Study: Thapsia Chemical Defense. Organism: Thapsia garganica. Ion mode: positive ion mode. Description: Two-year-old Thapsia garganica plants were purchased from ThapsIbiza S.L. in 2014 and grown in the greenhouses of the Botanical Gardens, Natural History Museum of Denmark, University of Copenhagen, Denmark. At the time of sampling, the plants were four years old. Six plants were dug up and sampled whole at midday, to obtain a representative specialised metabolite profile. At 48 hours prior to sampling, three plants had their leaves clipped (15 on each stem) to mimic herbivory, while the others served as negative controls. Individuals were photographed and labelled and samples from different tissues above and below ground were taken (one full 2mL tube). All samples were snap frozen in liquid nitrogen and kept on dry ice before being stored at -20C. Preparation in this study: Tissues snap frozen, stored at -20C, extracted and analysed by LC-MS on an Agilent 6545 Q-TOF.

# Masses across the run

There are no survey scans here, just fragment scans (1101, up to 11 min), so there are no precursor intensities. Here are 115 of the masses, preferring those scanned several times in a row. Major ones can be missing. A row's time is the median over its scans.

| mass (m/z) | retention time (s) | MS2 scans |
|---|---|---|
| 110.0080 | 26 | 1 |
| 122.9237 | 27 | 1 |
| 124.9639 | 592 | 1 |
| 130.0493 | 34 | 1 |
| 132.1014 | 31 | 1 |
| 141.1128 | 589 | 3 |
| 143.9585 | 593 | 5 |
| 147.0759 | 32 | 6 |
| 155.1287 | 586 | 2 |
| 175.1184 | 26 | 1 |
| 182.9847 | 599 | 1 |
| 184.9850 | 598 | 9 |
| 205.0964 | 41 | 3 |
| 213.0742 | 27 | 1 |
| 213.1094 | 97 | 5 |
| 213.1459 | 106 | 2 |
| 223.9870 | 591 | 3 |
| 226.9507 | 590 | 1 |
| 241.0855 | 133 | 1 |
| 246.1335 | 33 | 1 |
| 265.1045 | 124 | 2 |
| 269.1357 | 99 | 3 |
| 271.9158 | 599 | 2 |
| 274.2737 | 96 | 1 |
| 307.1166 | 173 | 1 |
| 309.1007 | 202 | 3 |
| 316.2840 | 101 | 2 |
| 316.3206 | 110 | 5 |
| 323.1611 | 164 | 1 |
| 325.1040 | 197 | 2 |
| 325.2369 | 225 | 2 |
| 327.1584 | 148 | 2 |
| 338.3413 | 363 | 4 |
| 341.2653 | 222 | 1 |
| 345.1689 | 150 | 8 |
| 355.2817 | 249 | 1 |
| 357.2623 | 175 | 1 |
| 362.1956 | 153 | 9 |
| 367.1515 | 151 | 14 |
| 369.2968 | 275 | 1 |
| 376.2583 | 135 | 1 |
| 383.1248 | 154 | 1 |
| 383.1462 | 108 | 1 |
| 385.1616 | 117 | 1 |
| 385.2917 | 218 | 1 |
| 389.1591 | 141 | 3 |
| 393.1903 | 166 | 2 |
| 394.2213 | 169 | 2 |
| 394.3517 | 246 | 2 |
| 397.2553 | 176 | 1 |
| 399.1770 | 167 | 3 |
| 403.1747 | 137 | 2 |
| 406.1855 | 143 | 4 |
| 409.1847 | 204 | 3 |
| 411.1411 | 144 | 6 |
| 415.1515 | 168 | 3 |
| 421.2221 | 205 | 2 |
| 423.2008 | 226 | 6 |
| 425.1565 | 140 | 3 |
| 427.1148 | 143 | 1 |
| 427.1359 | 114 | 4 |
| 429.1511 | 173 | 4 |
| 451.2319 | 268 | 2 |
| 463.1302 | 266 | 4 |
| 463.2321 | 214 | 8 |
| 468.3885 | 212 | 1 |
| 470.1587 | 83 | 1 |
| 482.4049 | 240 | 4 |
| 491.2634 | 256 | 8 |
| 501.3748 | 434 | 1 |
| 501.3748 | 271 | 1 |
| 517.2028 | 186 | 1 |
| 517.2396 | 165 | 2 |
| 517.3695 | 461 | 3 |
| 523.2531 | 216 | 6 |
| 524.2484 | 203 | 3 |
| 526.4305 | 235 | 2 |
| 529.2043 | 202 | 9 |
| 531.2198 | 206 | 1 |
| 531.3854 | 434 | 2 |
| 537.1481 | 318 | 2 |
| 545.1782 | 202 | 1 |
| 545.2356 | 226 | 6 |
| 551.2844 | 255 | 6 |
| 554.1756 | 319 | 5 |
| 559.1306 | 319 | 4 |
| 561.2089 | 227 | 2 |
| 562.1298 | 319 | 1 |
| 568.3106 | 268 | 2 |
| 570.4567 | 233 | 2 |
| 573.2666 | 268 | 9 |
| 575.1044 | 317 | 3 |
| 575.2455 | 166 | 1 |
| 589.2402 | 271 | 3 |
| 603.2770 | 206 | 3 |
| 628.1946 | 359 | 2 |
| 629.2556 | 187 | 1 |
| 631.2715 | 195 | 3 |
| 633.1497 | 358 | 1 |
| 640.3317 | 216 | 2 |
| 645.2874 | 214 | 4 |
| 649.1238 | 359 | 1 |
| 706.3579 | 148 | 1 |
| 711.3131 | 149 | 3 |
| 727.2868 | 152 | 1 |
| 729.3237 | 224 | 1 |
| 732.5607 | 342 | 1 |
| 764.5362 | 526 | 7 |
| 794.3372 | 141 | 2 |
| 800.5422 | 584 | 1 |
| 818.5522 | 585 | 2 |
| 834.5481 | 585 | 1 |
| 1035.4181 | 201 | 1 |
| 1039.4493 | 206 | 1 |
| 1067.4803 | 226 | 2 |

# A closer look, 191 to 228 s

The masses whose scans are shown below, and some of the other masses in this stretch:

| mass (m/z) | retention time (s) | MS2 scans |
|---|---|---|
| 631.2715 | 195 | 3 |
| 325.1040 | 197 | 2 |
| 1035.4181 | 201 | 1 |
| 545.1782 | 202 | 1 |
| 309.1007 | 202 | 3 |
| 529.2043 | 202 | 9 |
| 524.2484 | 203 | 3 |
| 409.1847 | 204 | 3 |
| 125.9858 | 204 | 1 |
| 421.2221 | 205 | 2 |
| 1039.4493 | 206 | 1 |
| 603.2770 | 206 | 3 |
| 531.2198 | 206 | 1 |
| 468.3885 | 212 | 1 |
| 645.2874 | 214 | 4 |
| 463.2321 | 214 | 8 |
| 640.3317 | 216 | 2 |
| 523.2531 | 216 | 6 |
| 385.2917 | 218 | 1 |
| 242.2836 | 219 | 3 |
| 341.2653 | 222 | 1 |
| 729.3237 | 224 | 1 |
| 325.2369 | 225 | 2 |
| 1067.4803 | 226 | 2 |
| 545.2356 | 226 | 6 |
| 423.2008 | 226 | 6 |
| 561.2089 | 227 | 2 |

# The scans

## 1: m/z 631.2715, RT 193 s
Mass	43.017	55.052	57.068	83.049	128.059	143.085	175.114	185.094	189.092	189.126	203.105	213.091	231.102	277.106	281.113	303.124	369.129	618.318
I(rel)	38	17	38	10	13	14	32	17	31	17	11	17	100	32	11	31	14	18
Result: Ion formula probably C31H44NaO12+. This scan alone may not settle the call.
Peak formulas, by exact mass:
369.129: C19H22NaO6+
281.113: C16H18NaO3+
277.106: C15H17O5+
231.102: C14H15O3+
213.091: C14H13O2+
203.105: C13H15O2+
189.126: C13H17O+
189.092: C12H13O2+
185.094: C11H14NaO+
143.085: C11H11+
83.049: C5H7O+
43.017: C2H3O+

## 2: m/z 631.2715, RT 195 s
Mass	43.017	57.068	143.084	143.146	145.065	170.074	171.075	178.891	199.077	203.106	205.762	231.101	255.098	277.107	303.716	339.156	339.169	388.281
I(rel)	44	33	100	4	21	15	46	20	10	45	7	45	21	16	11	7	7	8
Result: Ion formula probably C31H44NaO12+. This scan alone may not settle the call.
Peak formulas, by exact mass:
277.107: C15H17O5+
255.098: C14H16NaO3+
231.101: C14H15O3+
203.106: C13H15O2+
145.065: C10H9O+
43.017: C2H3O+

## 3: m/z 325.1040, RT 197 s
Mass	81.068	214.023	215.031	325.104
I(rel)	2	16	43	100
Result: Ion C17H18NaO5+, likely [M+Na]+ of C17H18O5; structure open.
Peak formulas, by exact mass:
325.104: C17H18NaO5+ (precursor)
215.031: C10H8NaO4+
214.023: C10H7NaO4+•

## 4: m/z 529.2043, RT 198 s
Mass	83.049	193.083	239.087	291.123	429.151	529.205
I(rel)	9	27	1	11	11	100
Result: Likely Neohelmanthicin A, CC=C(C)C(=O)OC(c1cc(OC)c2c(c1)OCO2)C(C)OC(=O)C(C)(O)C(C)OC(=O)C(C)=CC (C26H34O10, [M+Na]+).
Candidates for C26H34O10 [M+Na]+, with the chance of each:
Neohelmanthicin A, CC=C(C)C(=O)OC(c1cc(OC)c2c(c1)OCO2)C(C)OC(=O)C(C)(O)C(C)OC(=O)C(C)=CC: 0.73
CC=C(C)C(=O)OC(c1cc(OC)c2c(c1)OCO2)C(C)OC(=O)C(C)(OC(=O)C(C)=CC)C(C)O: 0.03
none of these: 0.24
Peak formulas, by exact mass:
529.205: C26H34NaO10+ (precursor)
291.123: C16H19O5+ (*C(C)C(OC(=O)C(C)=CC)c1cc(OC)c2c(c1)OCO2)
239.087: C10H16NaO5+
193.083: C9H14NaO3+
83.049: C5H7O+ (*C(=O)C(C)=CC)

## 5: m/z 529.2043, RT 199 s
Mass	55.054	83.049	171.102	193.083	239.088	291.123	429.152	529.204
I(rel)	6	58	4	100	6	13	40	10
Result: Likely Neohelmanthicin A, CC=C(C)C(=O)OC(c1cc(OC)c2c(c1)OCO2)C(C)OC(=O)C(C)(O)C(C)OC(=O)C(C)=CC (C26H34O10, [M+Na]+).
Candidates for C26H34O10 [M+Na]+, with the chance of each:
Neohelmanthicin A, CC=C(C)C(=O)OC(c1cc(OC)c2c(c1)OCO2)C(C)OC(=O)C(C)(O)C(C)OC(=O)C(C)=CC: 0.73
CC=C(C)C(=O)OC(c1cc(OC)c2c(c1)OCO2)C(C)OC(=O)C(C)(OC(=O)C(C)=CC)C(C)O: 0.03
none of these: 0.24
Peak formulas, by exact mass:
529.204: C26H34NaO10+ (precursor)
291.123: C16H19O5+ (*C(C)C(OC(=O)C(C)=CC)c1cc(OC)c2c(c1)OCO2)
239.088: C10H16NaO5+
193.083: C9H14NaO3+
171.102: C9H15O3+ (*C(C)(O)C(C)OC(=O)C(C)=CC)
83.049: C5H7O+ (*C(=O)C(C)=CC)
55.054: C4H7+ (*C(C)=CC)

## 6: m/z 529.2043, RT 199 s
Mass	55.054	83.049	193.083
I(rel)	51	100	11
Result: [M+Na]+ of C26H34O10; best candidate, uncertain: Neohelmanthicin A, CC=C(C)C(=O)OC(c1cc(OC)c2c(c1)OCO2)C(C)OC(=O)C(C)(O)C(C)OC(=O)C(C)=CC.
Candidates for C26H34O10 [M+Na]+, with the chance of each:
Neohelmanthicin A, CC=C(C)C(=O)OC(c1cc(OC)c2c(c1)OCO2)C(C)OC(=O)C(C)(O)C(C)OC(=O)C(C)=CC: 0.60
none of these: 0.40
Peak formulas, by exact mass:
193.083: C9H14NaO3+
83.049: C5H7O+
55.054: C4H7+

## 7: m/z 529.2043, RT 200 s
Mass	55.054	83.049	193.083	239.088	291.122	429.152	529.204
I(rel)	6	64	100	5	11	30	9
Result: Likely Neohelmanthicin A, CC=C(C)C(=O)OC(c1cc(OC)c2c(c1)OCO2)C(C)OC(=O)C(C)(O)C(C)OC(=O)C(C)=CC (C26H34O10, [M+Na]+).
Candidates for C26H34O10 [M+Na]+, with the chance of each:
Neohelmanthicin A, CC=C(C)C(=O)OC(c1cc(OC)c2c(c1)OCO2)C(C)OC(=O)C(C)(O)C(C)OC(=O)C(C)=CC: 0.73
CC=C(C)C(=O)OC(c1cc(OC)c2c(c1)OCO2)C(C)OC(=O)C(C)(OC(=O)C(C)=CC)C(C)O: 0.03
none of these: 0.24
Peak formulas, by exact mass:
529.204: C26H34NaO10+ (precursor)
291.122: C16H19O5+ (*C(C)C(OC(=O)C(C)=CC)c1cc(OC)c2c(c1)OCO2)
239.088: C10H16NaO5+
193.083: C9H14NaO3+
83.049: C5H7O+ (*C(=O)C(C)=CC)
55.054: C4H7+ (*C(C)=CC)

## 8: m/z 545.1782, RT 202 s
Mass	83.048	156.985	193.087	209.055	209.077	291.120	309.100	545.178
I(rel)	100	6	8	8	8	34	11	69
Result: Appears at about the same time as scan 4, and together they fit one molecule, C26H34O10, as [M+Na]+ there and [M+K]+ here. The ion is then C26H34KO10+.
Peak formulas, by exact mass:
545.178: C26H34KO10+ (precursor)
209.055: C9H14KO3+
193.087: C11H13O3+
83.048: C5H7O+

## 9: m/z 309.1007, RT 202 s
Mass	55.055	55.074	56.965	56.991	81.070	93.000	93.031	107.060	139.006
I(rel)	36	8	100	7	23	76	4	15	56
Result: By mass alone: 107.060 C6H7N2+, 81.070 C6H9+, 55.055 C4H7+.

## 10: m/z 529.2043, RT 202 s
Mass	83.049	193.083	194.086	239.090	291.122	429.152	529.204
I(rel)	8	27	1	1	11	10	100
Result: Likely Neohelmanthicin A, CC=C(C)C(=O)OC(c1cc(OC)c2c(c1)OCO2)C(C)OC(=O)C(C)(O)C(C)OC(=O)C(C)=CC (C26H34O10, [M+Na]+).
Candidates for C26H34O10 [M+Na]+, with the chance of each:
Neohelmanthicin A, CC=C(C)C(=O)OC(c1cc(OC)c2c(c1)OCO2)C(C)OC(=O)C(C)(O)C(C)OC(=O)C(C)=CC: 0.73
CC=C(C)C(=O)OC(c1cc(OC)c2c(c1)OCO2)C(C)OC(=O)C(C)(OC(=O)C(C)=CC)C(C)O: 0.03
none of these: 0.24
Peak formulas, by exact mass:
529.204: C26H34NaO10+ (precursor)
291.122: C16H19O5+ (*C(C)C(OC(=O)C(C)=CC)c1cc(OC)c2c(c1)OCO2)
193.083: C9H14NaO3+
83.049: C5H7O+ (*C(=O)C(C)=CC)

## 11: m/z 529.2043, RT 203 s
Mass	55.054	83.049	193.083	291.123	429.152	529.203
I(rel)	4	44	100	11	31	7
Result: Likely Neohelmanthicin A, CC=C(C)C(=O)OC(c1cc(OC)c2c(c1)OCO2)C(C)OC(=O)C(C)(O)C(C)OC(=O)C(C)=CC (C26H34O10, [M+Na]+).
Candidates for C26H34O10 [M+Na]+, with the chance of each:
Neohelmanthicin A, CC=C(C)C(=O)OC(c1cc(OC)c2c(c1)OCO2)C(C)OC(=O)C(C)(O)C(C)OC(=O)C(C)=CC: 0.73
CC=C(C)C(=O)OC(c1cc(OC)c2c(c1)OCO2)C(C)OC(=O)C(C)(OC(=O)C(C)=CC)C(C)O: 0.03
none of these: 0.24
Peak formulas, by exact mass:
529.203: C26H34NaO10+ (precursor)
291.123: C16H19O5+ (*C(C)C(OC(=O)C(C)=CC)c1cc(OC)c2c(c1)OCO2)
193.083: C9H14NaO3+
83.049: C5H7O+ (*C(=O)C(C)=CC)
55.054: C4H7+ (*C(C)=CC)

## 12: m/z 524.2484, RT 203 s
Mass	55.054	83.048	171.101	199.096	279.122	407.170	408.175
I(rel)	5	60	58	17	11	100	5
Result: Appears at about the same time as scan 4, and the two masses fit one molecule, C26H34O10, as [M+Na]+ there and [M+NH4]+ here. [M+NH4]+ of C26H34O10; best candidate, uncertain: Neohelmanthicin A, CC=C(C)C(=O)OC(c1cc(OC)c2c(c1)OCO2)C(C)OC(=O)C(C)(O)C(C)OC(=O)C(C)=CC. Class: Benzodioxoles.
Candidates for C26H34O10 [M+NH4]+, with the chance of each:
Neohelmanthicin A, CC=C(C)C(=O)OC(c1cc(OC)c2c(c1)OCO2)C(C)OC(=O)C(C)(O)C(C)OC(=O)C(C)=CC: 0.53
CC=C(C)C(=O)OC(c1cc(OC)c2c(c1)OCO2)C(C)OC(=O)C(C)(OC(=O)C(C)=CC)C(C)O: 0.04
none of these: 0.43
Peak formulas, by exact mass:
407.170: C21H27O8+
279.122: C15H19O5+
199.096: C10H15O4+
171.101: C9H15O3+
83.048: C5H7O+
55.054: C4H7+

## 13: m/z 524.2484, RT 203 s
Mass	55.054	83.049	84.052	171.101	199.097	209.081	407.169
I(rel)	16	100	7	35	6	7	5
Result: Comes out with scan 4, and the two masses fit one molecule, C26H34O10, as [M+Na]+ there and [M+NH4]+ here. [M+NH4]+ of C26H34O10; a weak lead is Neohelmanthicin A, CC=C(C)C(=O)OC(c1cc(OC)c2c(c1)OCO2)C(C)OC(=O)C(C)(O)C(C)OC(=O)C(C)=CC or something close to it.
Candidates for C26H34O10 [M+NH4]+, with the chance of each:
Neohelmanthicin A, CC=C(C)C(=O)OC(c1cc(OC)c2c(c1)OCO2)C(C)OC(=O)C(C)(O)C(C)OC(=O)C(C)=CC: 0.42
none of these: 0.58
Peak formulas, by exact mass:
407.169: C21H27O8+
209.081: C11H13O4+
199.097: C10H15O4+
171.101: C9H15O3+
83.049: C5H7O+
55.054: C4H7+

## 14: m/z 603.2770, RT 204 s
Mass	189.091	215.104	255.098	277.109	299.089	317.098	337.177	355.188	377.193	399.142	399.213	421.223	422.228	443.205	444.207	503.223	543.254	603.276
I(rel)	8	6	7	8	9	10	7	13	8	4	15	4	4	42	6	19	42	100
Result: [M+Na]+ of C30H44O11; best candidate, uncertain: CC=C(C)C(=O)OC1C(C)=C2C(C1OC(=O)CCCCCCC)C(C)(OC(C)=O)CC(O)C1(O)C2OC(=O)C1(C)O.
Candidates for C30H44O11 [M+Na]+, with the chance of each:
CC=C(C)C(=O)OC1C(C)=C2C(C1OC(=O)CCCCCCC)C(C)(OC(C)=O)CC(O)C1(O)C2OC(=O)C1(C)O: 0.57
CC=C(C)C(=O)OC1C(C)=C2C(C1OC(=O)CCCCCCC)C(C)(OC(C)=O)CC1OC(=O)C(C)(O)C1(O)C2O: 0.07
none of these: 0.36
Peak formulas, by exact mass:
603.276: C30H44NaO11+ (precursor)
543.254: C28H40NaO9+ (loss of C2H4O2)
421.223: C23H33O7+
399.142: C20H24NaO7+
317.098: C15H18NaO6+
255.098: C14H16NaO3+
215.104: C12H16NaO2+
189.091: C12H13O2+

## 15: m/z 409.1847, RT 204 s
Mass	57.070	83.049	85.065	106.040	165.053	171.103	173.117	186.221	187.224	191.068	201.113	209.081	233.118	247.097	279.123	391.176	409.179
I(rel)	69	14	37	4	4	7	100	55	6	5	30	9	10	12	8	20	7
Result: Ion formula probably C21H29O8+.
Peak formulas, by exact mass:
391.176: C21H27O7+ (loss of H2O)
279.123: C15H19O5+
247.097: C14H15O4+
233.118: C14H17O3+
209.081: C11H13O4+
201.113: C10H17O4+
191.068: C11H11O3+
173.117: C9H17O3+
85.065: C5H9O+
83.049: C5H7O+
57.070: C4H9+

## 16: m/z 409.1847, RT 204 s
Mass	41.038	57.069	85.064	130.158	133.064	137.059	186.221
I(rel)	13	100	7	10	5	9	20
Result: Ion formula probably C21H29O8+.
Peak formulas, by exact mass:
137.059: C8H9O2+
133.064: C9H9O+
85.064: C5H9O+
57.069: C4H9+
41.038: C3H5+

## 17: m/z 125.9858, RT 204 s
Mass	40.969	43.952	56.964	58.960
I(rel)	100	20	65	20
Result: Reads as inorganic or metal-containing ion.

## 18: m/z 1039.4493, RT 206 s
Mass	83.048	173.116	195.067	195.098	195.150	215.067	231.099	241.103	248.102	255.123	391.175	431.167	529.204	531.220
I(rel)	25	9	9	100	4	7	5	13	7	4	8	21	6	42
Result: The ion is C52H72NaO20+. Class: Benzodioxoles.
Candidates for C26H36O10 [2M+Na]+, with the chance of each:
CC=C(C)C(=O)OC(c1cc(OC)c2c(c1)OCO2)C(C)OC(=O)C(C)(O)C(C)OC(=O)CC(C)C: 0.22
CC=C(C)C(=O)OC(c1cc(OC)c2c(c1)OCO2)C(C)OC(=O)C(C)(O)C(C)OC(=O)C(C)CC: 0.20
COc1cc(C(OC(=O)C=C(C)C)C(C)OC(=O)C(C)(O)C(C)OC(=O)CC(C)C)cc2c1OCO2: 0.04
none of these: 0.54
Peak formulas, by exact mass:
391.175: C21H27O7+
255.123: C13H19O5+
241.103: C10H18NaO5+
215.067: C11H12NaO3+
195.098: C9H16NaO3+
173.116: C9H17O3+
83.048: C5H7O+

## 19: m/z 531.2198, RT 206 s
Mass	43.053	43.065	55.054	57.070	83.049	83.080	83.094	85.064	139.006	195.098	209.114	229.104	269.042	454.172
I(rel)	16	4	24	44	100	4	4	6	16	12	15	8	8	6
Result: [M+Na]+ of C26H36O10; a weak lead is CC=C(C)C(=O)OC(c1cc(OC)c2c(c1)OCO2)C(C)OC(=O)C(C)(O)C(C)OC(=O)CC(C)C or something close to it. Class: Benzodioxoles.
Candidates for C26H36O10 [M+Na]+, with the chance of each:
CC=C(C)C(=O)OC(c1cc(OC)c2c(c1)OCO2)C(C)OC(=O)C(C)(O)C(C)OC(=O)CC(C)C: 0.34
CC=C(C)C(=O)OC(c1cc(OC)c2c(c1)OCO2)C(C)OC(=O)C(C)(O)C(C)OC(=O)C(C)CC: 0.15
COc1cc(C(OC(=O)C=C(C)C)C(C)OC(=O)C(C)(O)C(C)OC(=O)CC(C)C)cc2c1OCO2: 0.05
none of these: 0.46
Peak formulas, by exact mass:
229.104: C9H18NaO5+
209.114: C10H18NaO3+
195.098: C9H16NaO3+
85.064: C5H9O+
83.049: C5H7O+
57.070: C4H9+
55.054: C4H7+
43.053: C3H7+

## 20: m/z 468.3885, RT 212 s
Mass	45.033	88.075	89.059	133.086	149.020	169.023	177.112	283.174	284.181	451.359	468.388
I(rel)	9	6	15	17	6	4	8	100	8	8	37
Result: Ion C24H54NO7+, likely [M+NH4]+ of C24H50O7; structure open. Class: Organooxygen compounds.
Candidates for C24H50O7 [M+NH4]+, with the chance of each:
Hexaethylene glycol monododecyl ether, CCCCCCCCCCCCOCCOCCOCCOCCOCCOCCO: 0.45
CCCCCCCCCCC(C)OCCOCCOCCOCCOCCOCCO (in silico): 0.04
CCCCCCCC(CCCC)OCCOCCOCCOCCOCCOCCO: 0.03
none of these: 0.48
Peak formulas, by exact mass:
468.388: C24H54NO7+ (precursor)
451.359: C24H51O7+ (loss of NH3)
283.174: C12H27O7+
45.033: C2H5O+

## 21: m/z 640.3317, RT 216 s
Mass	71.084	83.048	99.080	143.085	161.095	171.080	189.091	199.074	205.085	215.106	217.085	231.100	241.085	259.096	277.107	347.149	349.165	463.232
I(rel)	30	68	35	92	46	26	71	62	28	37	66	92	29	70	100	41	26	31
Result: Ion C32H50NO12+, likely [M+NH4]+ of C32H46O12; structure open.
Candidates for C32H46O12 [M+NH4]+, with the chance of each:
thapsigargicin, CC=C(C)C(=O)OC1C(C)=C2C(C1OC(=O)CCCCC)C(C)(OC(C)=O)CC(OC(=O)CCC)C1(O)C2OC(=O)C1(C)O: 0.43
CC=C(C)C(=O)OC1C(C)=C2C(C1OC(=O)CCCC)C(C)(OC(C)=O)CC(OC(=O)C(C)CC)C1(O)C2OC(=O)C1(C)O: 0.07
none of these: 0.50
Peak formulas, by exact mass:
463.232: C25H35O8+
349.165: C19H25O6+
347.149: C19H23O6+
277.107: C15H17O5+
259.096: C15H15O4+
241.085: C15H13O3+
231.100: C14H15O3+
217.085: C13H13O3+
215.106: C14H15O2+
205.085: C12H13O3+
199.074: C13H11O2+
189.091: C12H13O2+
171.080: C12H11O+
161.095: C11H13O+
143.085: C11H11+
99.080: C6H11O+
83.048: C5H7O+
71.084: C5H11+

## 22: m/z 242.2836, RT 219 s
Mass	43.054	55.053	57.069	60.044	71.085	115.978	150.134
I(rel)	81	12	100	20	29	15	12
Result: The ion is C16H36N+.
Peak formulas, by exact mass:
71.085: C5H11+
57.069: C4H9+
43.054: C3H7+

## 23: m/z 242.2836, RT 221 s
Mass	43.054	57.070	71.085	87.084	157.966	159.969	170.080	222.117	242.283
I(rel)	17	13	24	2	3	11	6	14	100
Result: The ion is C16H36N+.
Peak formulas, by exact mass:
242.283: C16H36N+ (precursor)
71.085: C5H11+
57.070: C4H9+
43.054: C3H7+

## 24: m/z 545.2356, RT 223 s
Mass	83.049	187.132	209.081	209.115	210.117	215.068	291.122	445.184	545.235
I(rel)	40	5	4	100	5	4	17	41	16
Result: Likely Neohelmanthicin C, CC=C(C)C(=O)OC(c1cc(OC)c2c(c1)OCO2)C(C)OC(=O)C(C)(O)C(C)OC(=O)CCCCC (C27H38O10, [M+Na]+).
Candidates for C27H38O10 [M+Na]+, with the chance of each:
Neohelmanthicin C, CC=C(C)C(=O)OC(c1cc(OC)c2c(c1)OCO2)C(C)OC(=O)C(C)(O)C(C)OC(=O)CCCCC: 0.73
none of these: 0.27
Peak formulas, by exact mass:
545.235: C27H38NaO10+ (precursor)
291.122: C16H19O5+ (*C(C)C(OC(=O)C(C)=CC)c1cc(OC)c2c(c1)OCO2)
215.068: C11H12NaO3+
209.115: C10H18NaO3+
209.081: C11H13O4+
187.132: C10H19O3+ (*C(C)(O)C(C)OC(=O)CCCCC)
83.049: C5H7O+ (*C(=O)C(C)=CC)

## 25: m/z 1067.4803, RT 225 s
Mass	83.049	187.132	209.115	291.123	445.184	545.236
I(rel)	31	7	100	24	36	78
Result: Elutes with scan 24, and together they fit one molecule, C27H38O10, as [M+Na]+ there and [2M+Na]+ here. That would make the ion C54H76NaO20+.
Peak formulas, by exact mass:
291.123: C16H19O5+
209.115: C10H18NaO3+
187.132: C10H19O3+
83.049: C5H7O+

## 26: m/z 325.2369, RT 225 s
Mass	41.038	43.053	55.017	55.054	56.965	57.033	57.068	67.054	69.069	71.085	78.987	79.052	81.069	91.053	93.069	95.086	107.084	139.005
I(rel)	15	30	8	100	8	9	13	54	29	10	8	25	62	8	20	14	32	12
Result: The ion is C19H33O4+.
Peak formulas, by exact mass:
107.084: C8H11+
95.086: C7H11+
93.069: C7H9+
91.053: C7H7+
81.069: C6H9+
71.085: C5H11+
69.069: C5H9+
67.054: C5H7+
57.033: C3H5O+
55.054: C4H7+
55.017: C3H3O+
43.053: C3H7+
41.038: C3H5+

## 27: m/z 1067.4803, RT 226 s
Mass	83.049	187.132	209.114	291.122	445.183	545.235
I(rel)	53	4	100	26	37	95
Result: Appears at about the same time as scan 24, and the two masses fit one molecule, C27H38O10, as [M+Na]+ there and [2M+Na]+ here. That would make the ion C54H76NaO20+.
Peak formulas, by exact mass:
291.122: C16H19O5+
209.114: C10H18NaO3+
187.132: C10H19O3+
83.049: C5H7O+

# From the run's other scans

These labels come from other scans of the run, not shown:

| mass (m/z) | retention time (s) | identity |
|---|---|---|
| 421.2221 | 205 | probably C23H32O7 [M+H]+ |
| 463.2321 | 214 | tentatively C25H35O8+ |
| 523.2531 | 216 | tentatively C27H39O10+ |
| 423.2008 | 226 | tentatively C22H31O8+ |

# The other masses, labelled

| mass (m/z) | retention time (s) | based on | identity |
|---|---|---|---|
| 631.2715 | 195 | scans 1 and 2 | tentatively C31H44NaO12+ |
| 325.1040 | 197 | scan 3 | probably C17H18O5 [M+Na]+ |
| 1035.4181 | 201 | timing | probably [2M+Na]+ of the molecule that gives 529.2043 (likely Neohelmanthicin A) |
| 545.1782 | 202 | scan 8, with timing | probably [M+K]+ of the molecule that gives 529.2043 (likely Neohelmanthicin A) |
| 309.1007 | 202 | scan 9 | unassigned |
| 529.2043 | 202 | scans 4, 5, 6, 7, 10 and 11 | likely Neohelmanthicin A, C26H34O10 [M+Na]+ |
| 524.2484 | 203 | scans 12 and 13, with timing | probably [M+NH4]+ of the molecule that gives 529.2043 (likely Neohelmanthicin A) |
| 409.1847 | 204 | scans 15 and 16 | tentatively C21H29O8+ |
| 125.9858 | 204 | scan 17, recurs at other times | probably an inorganic or metal-containing ion (perhaps background, or a peak's tail) |
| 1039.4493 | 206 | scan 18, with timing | probably [2M+Na]+ of the molecule that gives 531.2198 (C26H36O10) |
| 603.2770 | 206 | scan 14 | tentatively CC=C(C)C(=O)OC1C(C)=C2C(C1OC(=O)CCCCCCC)C(C)(OC(C)=O)CC(O)C1(O)C2OC(=O)C1(C)O, C30H44O11 [M+Na]+ |
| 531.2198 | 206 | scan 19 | tentatively CC=C(C)C(=O)OC(c1cc(OC)c2c(c1)OCO2)C(C)OC(=O)C(C)(O)C(C)OC(=O)CC(C)C or an isomer, C26H36O10 [M+Na]+ |
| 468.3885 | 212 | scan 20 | probably C24H50O7 [M+NH4]+ |
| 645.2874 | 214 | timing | probably [M+Na]+ of the molecule that gives 640.3317 (C32H46O12) |
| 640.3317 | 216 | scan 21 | probably C32H46O12 [M+NH4]+ |
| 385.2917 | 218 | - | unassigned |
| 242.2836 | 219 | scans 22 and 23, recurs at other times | C16H36N+ (perhaps background, or a peak's tail) |
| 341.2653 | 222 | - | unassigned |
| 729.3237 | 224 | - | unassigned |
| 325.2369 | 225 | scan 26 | C19H33O4+ |
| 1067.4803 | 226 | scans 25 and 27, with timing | probably [2M+Na]+ of the molecule that gives 545.2356 (likely Neohelmanthicin C) |
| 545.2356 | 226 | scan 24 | likely Neohelmanthicin C, C27H38O10 [M+Na]+ |
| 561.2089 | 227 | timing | probably [M+K]+ of the molecule that gives 545.2356 (likely Neohelmanthicin C) |

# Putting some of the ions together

- At 202 s, 4 masses probably come from one molecule, likely Neohelmanthicin A (C26H34O10): 529.2043 [M+Na]+, 524.2484 [M+NH4]+, 545.1782 [M+K]+ and 1035.4181 [2M+Na]+.
- At 206 s, 2 masses probably come from one molecule, tentatively CC=C(C)C(=O)OC(c1cc(OC)c2c(c1)OCO2)C(C)OC(=O)C(C)(O)C(C)OC(=O)CC(C)C or an isomer (C26H36O10): 531.2198 [M+Na]+ and 1039.4493 [2M+Na]+.
- At 216 s, 2 masses probably come from one molecule, C32H46O12: 640.3317 [M+NH4]+ and 645.2874 [M+Na]+.
- At 226 s, 3 masses probably come from one molecule, likely Neohelmanthicin C (C27H38O10): 545.2356 [M+Na]+, 561.2089 [M+K]+ and 1067.4803 [2M+Na]+.